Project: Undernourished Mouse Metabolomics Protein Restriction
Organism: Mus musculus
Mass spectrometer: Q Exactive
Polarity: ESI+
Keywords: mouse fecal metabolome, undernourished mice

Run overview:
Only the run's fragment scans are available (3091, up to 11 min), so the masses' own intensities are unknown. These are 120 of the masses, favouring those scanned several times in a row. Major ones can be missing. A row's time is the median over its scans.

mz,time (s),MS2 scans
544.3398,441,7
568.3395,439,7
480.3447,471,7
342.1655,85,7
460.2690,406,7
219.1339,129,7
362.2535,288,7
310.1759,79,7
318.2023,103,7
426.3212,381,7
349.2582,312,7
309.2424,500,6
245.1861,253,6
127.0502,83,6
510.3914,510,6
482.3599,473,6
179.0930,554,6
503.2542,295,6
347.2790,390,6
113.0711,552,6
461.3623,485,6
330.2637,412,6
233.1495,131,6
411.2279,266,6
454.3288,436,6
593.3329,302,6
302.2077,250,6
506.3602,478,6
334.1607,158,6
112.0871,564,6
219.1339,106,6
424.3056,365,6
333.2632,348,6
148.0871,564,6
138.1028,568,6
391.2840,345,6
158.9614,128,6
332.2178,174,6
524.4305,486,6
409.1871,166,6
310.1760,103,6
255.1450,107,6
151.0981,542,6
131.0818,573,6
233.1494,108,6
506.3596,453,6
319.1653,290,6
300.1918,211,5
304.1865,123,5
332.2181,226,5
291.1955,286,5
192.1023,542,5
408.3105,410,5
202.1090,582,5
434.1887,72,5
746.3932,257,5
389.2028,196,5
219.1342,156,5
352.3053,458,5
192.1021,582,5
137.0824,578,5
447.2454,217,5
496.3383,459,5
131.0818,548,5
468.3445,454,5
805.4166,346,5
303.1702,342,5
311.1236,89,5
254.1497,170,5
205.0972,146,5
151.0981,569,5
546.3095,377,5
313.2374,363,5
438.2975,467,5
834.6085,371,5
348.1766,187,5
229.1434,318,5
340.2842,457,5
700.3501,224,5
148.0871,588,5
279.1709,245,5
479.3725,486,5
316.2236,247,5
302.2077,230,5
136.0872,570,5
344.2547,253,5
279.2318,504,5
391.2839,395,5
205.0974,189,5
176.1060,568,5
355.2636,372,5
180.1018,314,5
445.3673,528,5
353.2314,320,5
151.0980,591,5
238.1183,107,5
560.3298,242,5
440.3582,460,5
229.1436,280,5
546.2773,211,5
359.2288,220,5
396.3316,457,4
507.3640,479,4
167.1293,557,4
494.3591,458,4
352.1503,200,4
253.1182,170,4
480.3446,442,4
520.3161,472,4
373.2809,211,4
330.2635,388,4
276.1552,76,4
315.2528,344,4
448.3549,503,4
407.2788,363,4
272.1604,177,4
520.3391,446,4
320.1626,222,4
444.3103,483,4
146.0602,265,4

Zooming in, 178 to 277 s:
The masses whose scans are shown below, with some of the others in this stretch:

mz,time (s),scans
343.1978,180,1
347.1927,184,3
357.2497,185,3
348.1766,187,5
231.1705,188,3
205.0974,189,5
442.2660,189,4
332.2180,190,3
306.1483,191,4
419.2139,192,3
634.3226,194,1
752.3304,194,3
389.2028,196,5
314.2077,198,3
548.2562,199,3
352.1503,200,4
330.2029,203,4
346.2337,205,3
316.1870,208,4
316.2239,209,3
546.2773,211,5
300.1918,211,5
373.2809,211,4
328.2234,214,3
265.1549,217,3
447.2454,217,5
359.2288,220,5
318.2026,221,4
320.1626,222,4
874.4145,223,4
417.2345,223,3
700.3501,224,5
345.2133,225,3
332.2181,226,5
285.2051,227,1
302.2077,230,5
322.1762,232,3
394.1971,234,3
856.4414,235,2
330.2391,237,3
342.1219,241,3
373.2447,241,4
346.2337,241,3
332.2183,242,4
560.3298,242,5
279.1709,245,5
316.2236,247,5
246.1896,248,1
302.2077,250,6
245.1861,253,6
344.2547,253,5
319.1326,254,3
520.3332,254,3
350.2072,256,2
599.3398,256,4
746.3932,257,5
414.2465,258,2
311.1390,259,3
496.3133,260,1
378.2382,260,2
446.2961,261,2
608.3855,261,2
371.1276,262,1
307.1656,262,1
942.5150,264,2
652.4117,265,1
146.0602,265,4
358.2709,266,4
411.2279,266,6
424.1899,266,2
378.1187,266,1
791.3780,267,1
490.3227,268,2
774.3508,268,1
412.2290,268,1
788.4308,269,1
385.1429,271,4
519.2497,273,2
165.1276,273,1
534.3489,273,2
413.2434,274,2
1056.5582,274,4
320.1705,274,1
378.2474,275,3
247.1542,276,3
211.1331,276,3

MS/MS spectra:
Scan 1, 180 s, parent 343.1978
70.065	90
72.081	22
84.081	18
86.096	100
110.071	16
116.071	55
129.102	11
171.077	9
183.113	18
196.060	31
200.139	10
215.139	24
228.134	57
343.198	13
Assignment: [M+H]+ of C15H26N4O5; a weak lead is Leu-Asn-Pro, CC(C)CC(N)C(=O)NC(CC(N)=O)C(=O)N1CCCC1C(=O)O or something close to it.
Chance of each structure for C15H26N4O5 [M+H]+: Leu-Asn-Pro, CC(C)CC(N)C(=O)NC(CC(N)=O)C(=O)N1CCCC1C(=O)O: 0.38 | Ile-Asn-Pro, CCC(C)C(N)C(=O)NC(CC(N)=O)C(=O)N1CCCC1C(=O)O: 0.07 | other: 0.55
Peak formulas, by exact mass: m/z 343.198 C15H27N4O5+ (precursor) | m/z 228.134 C10H18N3O3+ | m/z 215.139 C10H19N2O3+ | m/z 200.139 C9H18N3O2+ | m/z 196.060 C9H10NO4+ | m/z 183.113 C9H15N2O2+ | m/z 171.077 C7H11N2O3+ | m/z 129.102 C6H13N2O+ | m/z 116.071 C5H10NO2+ | m/z 110.071 C5H8N3+ | m/z 86.096 C5H12N+ | m/z 84.081 C5H10N+ | m/z 72.081 C4H10N+ | m/z 70.065 C4H8N+

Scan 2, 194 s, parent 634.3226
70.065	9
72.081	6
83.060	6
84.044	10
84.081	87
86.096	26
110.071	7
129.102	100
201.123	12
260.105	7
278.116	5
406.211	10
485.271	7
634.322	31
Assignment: Tentative formulas, best first: C34H44N5O7+ 0.12. Small ions: 129.102 C6H13N2O+, 110.071 C5H8N3+, 86.096 C5H12N+, 84.081 C5H10N+, 84.044 C4H6NO+, 83.060 C4H7N2+, 72.081 C4H10N+, 70.065 C4H8N+.

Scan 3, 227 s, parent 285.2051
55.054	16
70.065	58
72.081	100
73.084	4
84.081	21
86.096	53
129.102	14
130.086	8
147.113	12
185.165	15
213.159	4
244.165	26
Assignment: Small ions: 86.096 C5H12N+, 84.081 C5H10N+, 72.081 C4H10N+, 70.065 C4H8N+, 55.054 C4H7+.

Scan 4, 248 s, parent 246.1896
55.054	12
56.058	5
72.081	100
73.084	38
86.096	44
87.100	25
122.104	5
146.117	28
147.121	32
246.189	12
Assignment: Likely formula C12H24N2O3 ([M+H]+, ion C12H25N2O3+). Class: Carboxylic acids and derivatives. What was isolated is the M+1 isotope of that ion.

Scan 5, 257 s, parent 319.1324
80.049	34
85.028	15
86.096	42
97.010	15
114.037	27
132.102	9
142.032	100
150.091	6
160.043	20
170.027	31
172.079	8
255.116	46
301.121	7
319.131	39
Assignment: Tentative formulas, best first: C13H23N2O5S+ 0.83. The first would be C13H22N2O5S as [M+H]+. If C13H23N2O5S+: assigned product ions: 301.121 C13H21N2O4S+, 255.116 C12H19N2O2S+, 172.079 C8H14NOS+, 170.027 C7H8NO2S+, 160.043 C6H10NO2S+, 150.091 C9H12NO+, 142.032 C6H8NOS+, 132.102 C6H14NO2+, 114.037 C5H8NS+, 97.010 C5H5S+, 86.096 C5H12N+, 85.028 C4H5O2+, 80.049 C5H6N+. Losses from the precursor: CH2O2 + H2O to 255.116.

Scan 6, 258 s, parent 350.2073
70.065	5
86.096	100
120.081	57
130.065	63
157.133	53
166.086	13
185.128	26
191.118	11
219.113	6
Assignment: [M+H]+ of C18H27N3O4; a weak lead is Ile-Ala-Phe, CCC(C)C(N)C(=O)NC(C)C(=O)NC(Cc1ccccc1)C(=O)O or something close to it. Class: Polypeptides.
Peak formulas, by exact mass: m/z 219.113 C12H15N2O2+ | m/z 191.118 C11H15N2O+ | m/z 185.128 C9H17N2O2+ | m/z 166.086 C9H12NO2+ | m/z 157.133 C8H17N2O+ | m/z 130.065 C9H8N+ | m/z 120.081 C8H10N+ | m/z 86.096 C5H12N+ | m/z 70.065 C4H8N+

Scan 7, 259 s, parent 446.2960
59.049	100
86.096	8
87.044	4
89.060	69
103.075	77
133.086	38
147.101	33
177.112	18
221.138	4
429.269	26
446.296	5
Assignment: [M+NH4]+ of C19H40O10, probably nonaethylene glycol monomethyl ether, COCCOCCOCCOCCOCCOCCOCCOCCOCCO. Class: Organooxygen compounds.
Chance of each structure for C19H40O10 [M+NH4]+: nonaethylene glycol monomethyl ether, COCCOCCOCCOCCOCCOCCOCCOCCOCCO: 0.74 | other: 0.26
Peak formulas, by exact mass: m/z 446.296 C19H44NO10+ (precursor) | m/z 429.269 C19H41O10+ | m/z 221.138 C10H21O5+ | m/z 177.112 C8H17O4+ | m/z 147.101 C7H15O3+ (piece *CCOCCOCCOC) | m/z 133.086 C6H13O3+ | m/z 103.075 C5H11O2+ (piece *CCOCCOC) | m/z 89.060 C4H9O2+ | m/z 87.044 C4H7O2+ | m/z 59.049 C3H7O+

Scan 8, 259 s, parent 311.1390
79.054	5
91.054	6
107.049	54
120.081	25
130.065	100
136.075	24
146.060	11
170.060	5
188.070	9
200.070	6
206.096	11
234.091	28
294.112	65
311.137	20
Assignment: [M+H]+ of C18H18N2O3; a weak lead is O=C(O)C(Cc1c[nH]c2ccccc12)NCc1ccc(O)cc1 or something close to it.
Chance of each structure for C18H18N2O3 [M+H]+: O=C(O)C(Cc1c[nH]c2ccccc12)NCc1ccc(O)cc1: 0.28 | O=C(O)C(Cc1c[nH]c2ccccc12)NCC=Cc1ccco1: 0.05 | O=C(O)C(Cc1c[nH]c2ccccc12)NCc1ccccc1O: 0.04 | other: 0.63
Peak formulas, by exact mass: m/z 311.137 C18H19N2O3+ (precursor) | m/z 294.112 C18H16NO3+ | m/z 234.091 C16H12NO+ | m/z 206.096 C15H12N+ | m/z 200.070 C12H10NO2+ | m/z 188.070 C11H10NO2+ | m/z 170.060 C11H8NO+ | m/z 146.060 C9H8NO+ | m/z 136.075 C8H10NO+ | m/z 130.065 C9H8N+ | m/z 120.081 C8H10N+ | m/z 107.049 C7H7O+ | m/z 91.054 C7H7+ | m/z 79.054 C6H7+

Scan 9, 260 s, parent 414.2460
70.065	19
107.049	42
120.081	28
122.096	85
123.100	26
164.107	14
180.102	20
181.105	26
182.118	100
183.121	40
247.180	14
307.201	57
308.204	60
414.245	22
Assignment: Small ions: 164.107 C10H14NO+, 122.096 C8H12N+, 120.081 C8H10N+, 107.049 C7H7O+, 70.065 C4H8N+.

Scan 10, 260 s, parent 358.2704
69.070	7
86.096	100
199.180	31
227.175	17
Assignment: Likely formula C18H35N3O4 ([M+H]+, ion C18H36N3O4+).
Chance of each structure for C18H35N3O4 [M+H]+: Leu-leu-leu, CC(C)CC(N)C(=O)NC(CC(C)C)C(=O)NC(CC(C)C)C(=O)O: 0.15 | Ile-Ile-Ile, CCC(C)C(N)C(=O)NC(C(=O)NC(C(=O)O)C(C)CC)C(C)CC: 0.04 | other: 0.81
Peak formulas, by exact mass: m/z 227.175 C12H23N2O2+ | m/z 199.180 C11H23N2O+ | m/z 86.096 C5H12N+ | m/z 69.070 C5H9+

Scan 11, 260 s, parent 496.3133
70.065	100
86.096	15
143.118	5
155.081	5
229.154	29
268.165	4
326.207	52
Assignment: Best ion formula, uncertain: C24H42N5O6+. Another ion of the same compound would help confirm this.
Peak formulas, by exact mass: m/z 326.207 C16H28N3O4+ | m/z 268.165 C13H22N3O3+ | m/z 229.154 C11H21N2O3+ | m/z 155.081 C7H11N2O2+ | m/z 143.118 C7H15N2O+ | m/z 86.096 C5H12N+ | m/z 70.065 C4H8N+

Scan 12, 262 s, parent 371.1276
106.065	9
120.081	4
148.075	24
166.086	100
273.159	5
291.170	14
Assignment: Best ion formula, uncertain: C16H23N2O6S+. Another ion of the same compound would help confirm this.
Peak formulas, by exact mass: m/z 291.170 C16H23N2O3+ | m/z 273.159 C16H21N2O2+ | m/z 166.086 C9H12NO2+ | m/z 148.075 C9H10NO+ | m/z 120.081 C8H10N+ | m/z 106.065 C7H8N+

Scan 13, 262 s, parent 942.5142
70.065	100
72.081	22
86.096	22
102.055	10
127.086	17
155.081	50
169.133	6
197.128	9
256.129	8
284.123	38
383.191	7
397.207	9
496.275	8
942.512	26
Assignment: Best ion formula, uncertain: C42H72N9O15+.
Peak formulas, by exact mass: m/z 942.512 C42H72N9O15+ (precursor) | m/z 284.123 C12H18N3O5+ | m/z 256.129 C11H18N3O4+ | m/z 197.128 C10H17N2O2+ | m/z 169.133 C9H17N2O+ | m/z 155.081 C7H11N2O2+ | m/z 127.086 C6H11N2O+ | m/z 102.055 C4H8NO2+ | m/z 86.096 C5H12N+ | m/z 72.081 C4H10N+ | m/z 70.065 C4H8N+

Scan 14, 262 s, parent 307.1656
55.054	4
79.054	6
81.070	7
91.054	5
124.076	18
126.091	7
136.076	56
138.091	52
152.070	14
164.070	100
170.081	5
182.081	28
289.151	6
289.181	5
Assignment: Best ion formula, uncertain: C16H23N2O4+.
Peak formulas, by exact mass: m/z 182.081 C9H12NO3+ | m/z 170.081 C8H12NO3+ | m/z 164.070 C9H10NO2+ | m/z 152.070 C8H10NO2+ | m/z 138.091 C8H12NO+ | m/z 136.076 C8H10NO+ | m/z 126.091 C7H12NO+ | m/z 124.076 C7H10NO+ | m/z 91.054 C7H7+ | m/z 81.070 C6H9+ | m/z 79.054 C6H7+ | m/z 55.054 C4H7+

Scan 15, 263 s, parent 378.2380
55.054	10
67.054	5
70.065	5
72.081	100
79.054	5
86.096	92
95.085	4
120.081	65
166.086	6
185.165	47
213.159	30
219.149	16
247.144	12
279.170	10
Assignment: [M+H]+ of C20H31N3O4; a weak lead is Val-Phe-Ile, CCC(C)C(NC(=O)C(Cc1ccccc1)NC(=O)C(N)C(C)C)C(=O)O or something close to it. Class: Polypeptides.
Peak formulas, by exact mass: m/z 279.170 C15H23N2O3+ | m/z 247.144 C14H19N2O2+ | m/z 219.149 C13H19N2O+ | m/z 213.159 C11H21N2O2+ | m/z 185.165 C10H21N2O+ | m/z 166.086 C9H12NO2+ | m/z 120.081 C8H10N+ | m/z 95.085 C7H11+ | m/z 86.096 C5H12N+ | m/z 79.054 C6H7+ | m/z 72.081 C4H10N+ | m/z 70.065 C4H8N+ | m/z 67.054 C5H7+ | m/z 55.054 C4H7+

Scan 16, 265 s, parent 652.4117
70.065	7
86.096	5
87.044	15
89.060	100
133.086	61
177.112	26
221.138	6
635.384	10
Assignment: Best ion formula, uncertain: C28H62NO15+. Class: Organooxygen compounds.
Peak formulas, by exact mass: m/z 635.384 C28H59O15+ | m/z 221.138 C10H21O5+ | m/z 177.112 C8H17O4+ | m/z 133.086 C6H13O3+ | m/z 89.060 C4H9O2+ | m/z 87.044 C4H7O2+

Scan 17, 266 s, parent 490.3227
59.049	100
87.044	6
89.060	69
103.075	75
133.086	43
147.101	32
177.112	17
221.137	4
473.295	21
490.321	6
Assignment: [M+NH4]+ of C21H44O11, probably COCCOCCOCCOCCOCCOCCOCCOCCOCCOCCO. Class: Organooxygen compounds.
Chance of each structure for C21H44O11 [M+NH4]+: COCCOCCOCCOCCOCCOCCOCCOCCOCCOCCO: 0.73 | other: 0.27
Peak formulas, by exact mass: m/z 490.321 C21H48NO11+ (precursor) | m/z 473.295 C21H45O11+ | m/z 221.137 C10H21O5+ | m/z 177.112 C8H17O4+ | m/z 147.101 C7H15O3+ (piece *CCOCCOCCOC) | m/z 133.086 C6H13O3+ | m/z 103.075 C5H11O2+ (piece *CCOCCOC) | m/z 89.060 C4H9O2+ | m/z 87.044 C4H7O2+ | m/z 59.049 C3H7O+

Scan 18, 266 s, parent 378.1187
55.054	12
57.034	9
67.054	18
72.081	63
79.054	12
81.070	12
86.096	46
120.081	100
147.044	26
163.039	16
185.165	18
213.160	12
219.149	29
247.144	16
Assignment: Best ion formula, uncertain: C18H20NO8+. A better scan would help confirm this.
Peak formulas, by exact mass: m/z 163.039 C9H7O3+ | m/z 147.044 C9H7O2+ | m/z 81.070 C6H9+ | m/z 79.054 C6H7+ | m/z 67.054 C5H7+ | m/z 57.034 C3H5O+ | m/z 55.054 C4H7+

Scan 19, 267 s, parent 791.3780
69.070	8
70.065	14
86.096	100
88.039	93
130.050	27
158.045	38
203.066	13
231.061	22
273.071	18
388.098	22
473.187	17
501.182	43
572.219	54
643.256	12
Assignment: Best ion formula, uncertain: C32H55N8O15+.
Peak formulas, by exact mass: m/z 643.256 C26H39N6O13+ | m/z 572.219 C23H34N5O12+ | m/z 273.071 C10H13N2O7+ | m/z 231.061 C8H11N2O6+ | m/z 203.066 C7H11N2O5+ | m/z 158.045 C6H8NO4+ | m/z 130.050 C5H8NO3+ | m/z 88.039 C3H6NO2+ | m/z 86.096 C5H12N+ | m/z 70.065 C4H8N+ | m/z 69.070 C5H9+

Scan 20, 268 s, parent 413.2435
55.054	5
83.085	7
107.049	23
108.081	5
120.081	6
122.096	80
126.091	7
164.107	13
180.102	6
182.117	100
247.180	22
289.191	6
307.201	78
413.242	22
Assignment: Best ion formula, uncertain: C24H33N2O4+.
Peak formulas, by exact mass: m/z 413.242 C24H33N2O4+ (precursor) | m/z 307.201 C17H27N2O3+ | m/z 289.191 C17H25N2O2+ | m/z 247.180 C15H23N2O+ | m/z 182.117 C10H16NO2+ | m/z 180.102 C10H14NO2+ | m/z 164.107 C10H14NO+ | m/z 126.091 C7H12NO+ | m/z 122.096 C8H12N+ | m/z 120.081 C8H10N+ | m/z 108.081 C7H10N+ | m/z 107.049 C7H7O+ | m/z 83.085 C6H11+ | m/z 55.054 C4H7+

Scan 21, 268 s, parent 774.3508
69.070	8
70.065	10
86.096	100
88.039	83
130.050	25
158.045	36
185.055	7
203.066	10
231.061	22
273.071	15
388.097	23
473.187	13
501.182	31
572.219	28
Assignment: Likely formula C32H51N7O15 ([M+H]+, ion C32H52N7O15+).
Peak formulas, by exact mass: m/z 572.219 C23H34N5O12+ | m/z 273.071 C10H13N2O7+ | m/z 231.061 C8H11N2O6+ | m/z 203.066 C7H11N2O5+ | m/z 185.055 C7H9N2O4+ | m/z 158.045 C6H8NO4+ | m/z 130.050 C5H8NO3+ | m/z 88.039 C3H6NO2+ | m/z 86.096 C5H12N+ | m/z 70.065 C4H8N+ | m/z 69.070 C5H9+

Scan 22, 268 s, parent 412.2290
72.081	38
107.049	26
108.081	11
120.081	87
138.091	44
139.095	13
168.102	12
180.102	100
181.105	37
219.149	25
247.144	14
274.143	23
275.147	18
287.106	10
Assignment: Tentative formulas, best first: C16H34N3O9+ 0.11. Small ions: 138.091 C8H12NO+, 120.081 C8H10N+, 108.081 C7H10N+, 107.049 C7H7O+, 72.081 C4H10N+.

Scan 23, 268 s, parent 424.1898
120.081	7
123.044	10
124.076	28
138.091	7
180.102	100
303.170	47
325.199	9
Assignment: Tentative formulas, best first: C20H30N3O5S+ 0.51. The first would be C20H29N3O5S as [M+H]+. If C20H30N3O5S+: peaks explained: 303.170 C17H23N2O3+, 180.102 C10H14NO2+, 138.091 C8H12NO+, 124.076 C7H10NO+, 123.044 C7H7O2+, 120.081 C8H10N+.

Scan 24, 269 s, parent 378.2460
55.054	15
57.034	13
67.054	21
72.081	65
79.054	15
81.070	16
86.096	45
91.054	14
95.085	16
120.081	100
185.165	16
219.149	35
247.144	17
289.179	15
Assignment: Tentative formulas, best first: C22H36NO2S+ 0.14. Small ions: 120.081 C8H10N+, 95.085 C7H11+, 91.054 C7H7+, 86.096 C5H12N+, 81.070 C6H9+, 79.054 C6H7+, 72.081 C4H10N+, 67.054 C5H7+, 57.034 C3H5O+, 55.054 C4H7+.

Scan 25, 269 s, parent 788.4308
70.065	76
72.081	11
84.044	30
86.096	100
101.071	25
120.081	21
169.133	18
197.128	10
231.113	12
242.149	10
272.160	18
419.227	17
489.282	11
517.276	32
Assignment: Likely formula C37H57N9O10 ([M+H]+, ion C37H58N9O10+). Class: Polypeptides.
Peak formulas, by exact mass: m/z 272.160 C12H22N3O4+ | m/z 242.149 C11H20N3O3+ | m/z 231.113 C13H15N2O2+ | m/z 197.128 C10H17N2O2+ | m/z 169.133 C9H17N2O+ | m/z 120.081 C8H10N+ | m/z 101.071 C4H9N2O+ | m/z 86.096 C5H12N+ | m/z 84.044 C4H6NO+ | m/z 72.081 C4H10N+ | m/z 70.065 C4H8N+

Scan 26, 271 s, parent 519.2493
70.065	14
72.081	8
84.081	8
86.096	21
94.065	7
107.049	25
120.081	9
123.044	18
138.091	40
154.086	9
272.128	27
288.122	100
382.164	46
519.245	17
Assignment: Best ion formula, uncertain: C30H35N2O6+.
Peak formulas, by exact mass: m/z 519.245 C30H35N2O6+ (precursor) | m/z 382.164 C22H24NO5+ | m/z 288.122 C16H18NO4+ | m/z 272.128 C16H18NO3+ | m/z 154.086 C8H12NO2+ | m/z 138.091 C8H12NO+ | m/z 123.044 C7H7O2+ | m/z 120.081 C8H10N+ | m/z 107.049 C7H7O+ | m/z 94.065 C6H8N+ | m/z 86.096 C5H12N+ | m/z 84.081 C5H10N+ | m/z 72.081 C4H10N+ | m/z 70.065 C4H8N+

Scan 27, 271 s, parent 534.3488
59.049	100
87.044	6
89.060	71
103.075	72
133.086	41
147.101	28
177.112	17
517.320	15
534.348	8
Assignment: [M+NH4]+ of C23H48O12, probably COCCOCCOCCOCCOCCOCCOCCOCCOCCOCCOCCO. Class: Organooxygen compounds.
Chance of each structure for C23H48O12 [M+NH4]+: COCCOCCOCCOCCOCCOCCOCCOCCOCCOCCOCCO: 0.72 | other: 0.28
Peak formulas, by exact mass: m/z 534.348 C23H52NO12+ (precursor) | m/z 517.320 C23H49O12+ | m/z 177.112 C8H17O4+ | m/z 147.101 C7H15O3+ (piece *CCOCCOCCOC) | m/z 133.086 C6H13O3+ | m/z 103.075 C5H11O2+ (piece *CCOCCOC) | m/z 89.060 C4H9O2+ | m/z 87.044 C4H7O2+ | m/z 59.049 C3H7O+

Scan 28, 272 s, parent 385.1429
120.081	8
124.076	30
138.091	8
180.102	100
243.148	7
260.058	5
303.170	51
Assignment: Tentative formulas, best first: C17H25N2O6S+ 0.75. The first would be C17H24N2O6S as [M+H]+. If C17H25N2O6S+: peaks explained: 303.170 C17H23N2O3+, 260.058 C10H14NO5S+, 243.148 C15H19N2O+, 180.102 C10H14NO2+, 138.091 C8H12NO+, 124.076 C7H10NO+, 120.081 C8H10N+.

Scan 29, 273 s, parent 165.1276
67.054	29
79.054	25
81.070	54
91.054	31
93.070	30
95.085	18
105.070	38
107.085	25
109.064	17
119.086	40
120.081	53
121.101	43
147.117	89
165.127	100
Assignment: Losses from the precursor: H2O to 147.117, C2H6O to 119.086, C4H8 to 109.064. Small ions: 147.117 C11H15+, 121.101 C9H13+, 120.081 C8H10N+, 119.086 C9H11+, 107.085 C8H11+, 105.070 C8H9+, 95.085 C7H11+, 93.070 C7H9+, 91.054 C7H7+, 81.070 C6H9+, 79.054 C6H7+, 67.054 C5H7+.

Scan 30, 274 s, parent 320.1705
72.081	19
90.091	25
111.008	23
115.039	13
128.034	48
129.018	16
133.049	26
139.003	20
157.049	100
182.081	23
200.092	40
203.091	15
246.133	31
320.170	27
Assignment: Likely formula C14H25NO7 ([M+H]+, ion C14H26NO7+). Class: Carboxylic acids and derivatives.
Peak formulas, by exact mass: m/z 320.170 C14H26NO7+ (precursor) | m/z 246.133 C11H20NO5+ | m/z 203.091 C9H15O5+ | m/z 200.092 C9H14NO4+ | m/z 157.049 C7H9O4+ | m/z 133.049 C5H9O4+ | m/z 129.018 C5H5O4+ | m/z 128.034 C5H6NO3+ | m/z 115.039 C5H7O3+ | m/z 111.008 C5H3O3+ | m/z 90.091 C4H12NO+ | m/z 72.081 C4H10N+

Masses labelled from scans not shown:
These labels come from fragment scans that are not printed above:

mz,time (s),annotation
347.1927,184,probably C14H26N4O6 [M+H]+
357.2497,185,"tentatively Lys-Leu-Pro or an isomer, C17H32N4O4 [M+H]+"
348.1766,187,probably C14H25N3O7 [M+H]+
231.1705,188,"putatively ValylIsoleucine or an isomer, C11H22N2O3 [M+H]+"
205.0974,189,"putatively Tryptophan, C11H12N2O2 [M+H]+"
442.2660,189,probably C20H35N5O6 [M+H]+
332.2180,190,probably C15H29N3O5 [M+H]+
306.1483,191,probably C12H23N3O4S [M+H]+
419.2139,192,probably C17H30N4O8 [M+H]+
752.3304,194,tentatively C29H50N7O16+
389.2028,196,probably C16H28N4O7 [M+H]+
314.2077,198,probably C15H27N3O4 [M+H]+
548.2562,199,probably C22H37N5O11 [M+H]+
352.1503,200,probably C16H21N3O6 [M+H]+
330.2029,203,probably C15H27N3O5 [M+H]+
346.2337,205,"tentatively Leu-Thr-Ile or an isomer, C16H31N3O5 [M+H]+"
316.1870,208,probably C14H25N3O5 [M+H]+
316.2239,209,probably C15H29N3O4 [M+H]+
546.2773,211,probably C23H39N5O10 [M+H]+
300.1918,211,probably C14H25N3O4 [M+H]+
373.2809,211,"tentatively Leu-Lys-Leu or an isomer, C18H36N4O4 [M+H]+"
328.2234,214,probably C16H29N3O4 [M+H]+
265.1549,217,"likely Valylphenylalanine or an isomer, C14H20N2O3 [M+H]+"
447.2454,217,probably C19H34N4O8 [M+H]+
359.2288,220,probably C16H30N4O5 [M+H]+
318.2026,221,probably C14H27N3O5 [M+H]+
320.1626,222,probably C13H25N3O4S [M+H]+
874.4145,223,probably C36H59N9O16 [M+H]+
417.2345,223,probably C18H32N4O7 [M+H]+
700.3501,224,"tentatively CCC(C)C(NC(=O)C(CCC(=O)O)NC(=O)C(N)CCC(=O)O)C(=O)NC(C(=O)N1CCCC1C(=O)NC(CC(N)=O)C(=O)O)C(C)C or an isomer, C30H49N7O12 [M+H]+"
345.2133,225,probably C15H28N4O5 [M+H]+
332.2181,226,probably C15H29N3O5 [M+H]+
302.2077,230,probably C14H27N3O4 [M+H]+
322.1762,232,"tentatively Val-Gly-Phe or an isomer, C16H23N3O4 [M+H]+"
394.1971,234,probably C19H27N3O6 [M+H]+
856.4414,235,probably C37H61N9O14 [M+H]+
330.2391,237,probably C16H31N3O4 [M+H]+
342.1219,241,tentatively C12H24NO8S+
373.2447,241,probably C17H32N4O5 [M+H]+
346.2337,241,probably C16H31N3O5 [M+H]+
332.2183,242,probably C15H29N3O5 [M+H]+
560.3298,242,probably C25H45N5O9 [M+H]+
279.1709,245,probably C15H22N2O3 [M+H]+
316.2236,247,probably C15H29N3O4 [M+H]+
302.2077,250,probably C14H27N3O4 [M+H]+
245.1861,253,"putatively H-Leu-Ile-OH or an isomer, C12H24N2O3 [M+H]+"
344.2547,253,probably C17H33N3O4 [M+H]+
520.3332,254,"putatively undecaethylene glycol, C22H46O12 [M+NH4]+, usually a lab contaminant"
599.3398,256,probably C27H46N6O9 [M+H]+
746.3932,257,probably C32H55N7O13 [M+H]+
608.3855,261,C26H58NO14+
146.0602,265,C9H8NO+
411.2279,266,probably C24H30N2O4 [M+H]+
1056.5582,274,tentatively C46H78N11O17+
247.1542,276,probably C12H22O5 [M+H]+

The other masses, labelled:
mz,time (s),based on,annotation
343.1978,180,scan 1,"tentatively Leu-Asn-Pro or an isomer, C15H26N4O5 [M+H]+"
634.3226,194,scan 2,unlabelled
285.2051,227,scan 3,unlabelled
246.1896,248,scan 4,perhaps an isotope peak of C12H25N2O3+
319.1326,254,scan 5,unlabelled
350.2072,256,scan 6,"tentatively Ile-Ala-Phe or an isomer, C18H27N3O4 [M+H]+"
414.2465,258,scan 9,unlabelled
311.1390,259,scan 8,"tentatively O=C(O)C(Cc1c[nH]c2ccccc12)NCc1ccc(O)cc1 or an isomer, C18H18N2O3 [M+H]+"
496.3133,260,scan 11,tentatively C24H42N5O6+
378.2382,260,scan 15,"tentatively Val-Phe-Ile or an isomer, C20H31N3O4 [M+H]+"
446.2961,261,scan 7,"likely nonaethylene glycol monomethyl ether, C19H40O10 [M+NH4]+, usually a lab contaminant"
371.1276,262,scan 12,tentatively C16H23N2O6S+
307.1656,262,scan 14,tentatively C16H23N2O4+
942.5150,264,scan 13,tentatively C42H72N9O15+
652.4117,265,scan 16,tentatively C28H62NO15+
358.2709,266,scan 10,probably C18H35N3O4 [M+H]+
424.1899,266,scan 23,unlabelled
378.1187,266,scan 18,tentatively C18H20NO8+
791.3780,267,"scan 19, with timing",probably [M+NH4]+ of the molecule that gives 774.3508 (C32H51N7O15)
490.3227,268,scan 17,"likely COCCOCCOCCOCCOCCOCCOCCOCCOCCOCCO, C21H44O11 [M+NH4]+, usually a lab contaminant"
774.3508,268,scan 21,probably C32H51N7O15 [M+H]+
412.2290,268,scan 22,unlabelled
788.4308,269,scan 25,probably C37H57N9O10 [M+H]+
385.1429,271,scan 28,unlabelled
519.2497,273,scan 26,tentatively C30H35N2O6+
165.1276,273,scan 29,unlabelled
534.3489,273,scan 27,"likely COCCOCCOCCOCCOCCOCCOCCOCCOCCOCCOCCO, C23H48O12 [M+NH4]+, usually a lab contaminant"
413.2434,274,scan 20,tentatively C24H33N2O4+
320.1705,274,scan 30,probably C14H25NO7 [M+H]+
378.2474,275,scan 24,unlabelled
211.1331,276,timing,probably [M+H-2H2O]+ of the molecule that gives 247.1542 (C12H22O5)

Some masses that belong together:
- At 268 s, 2 masses probably come from one molecule, C32H51N7O15: 774.3508 [M+H]+ and 791.3780 [M+NH4]+.
- At 276 s, 2 masses probably come from one molecule, C12H22O5: 247.1542 [M+H]+ and 211.1331 [M+H-2H2O]+.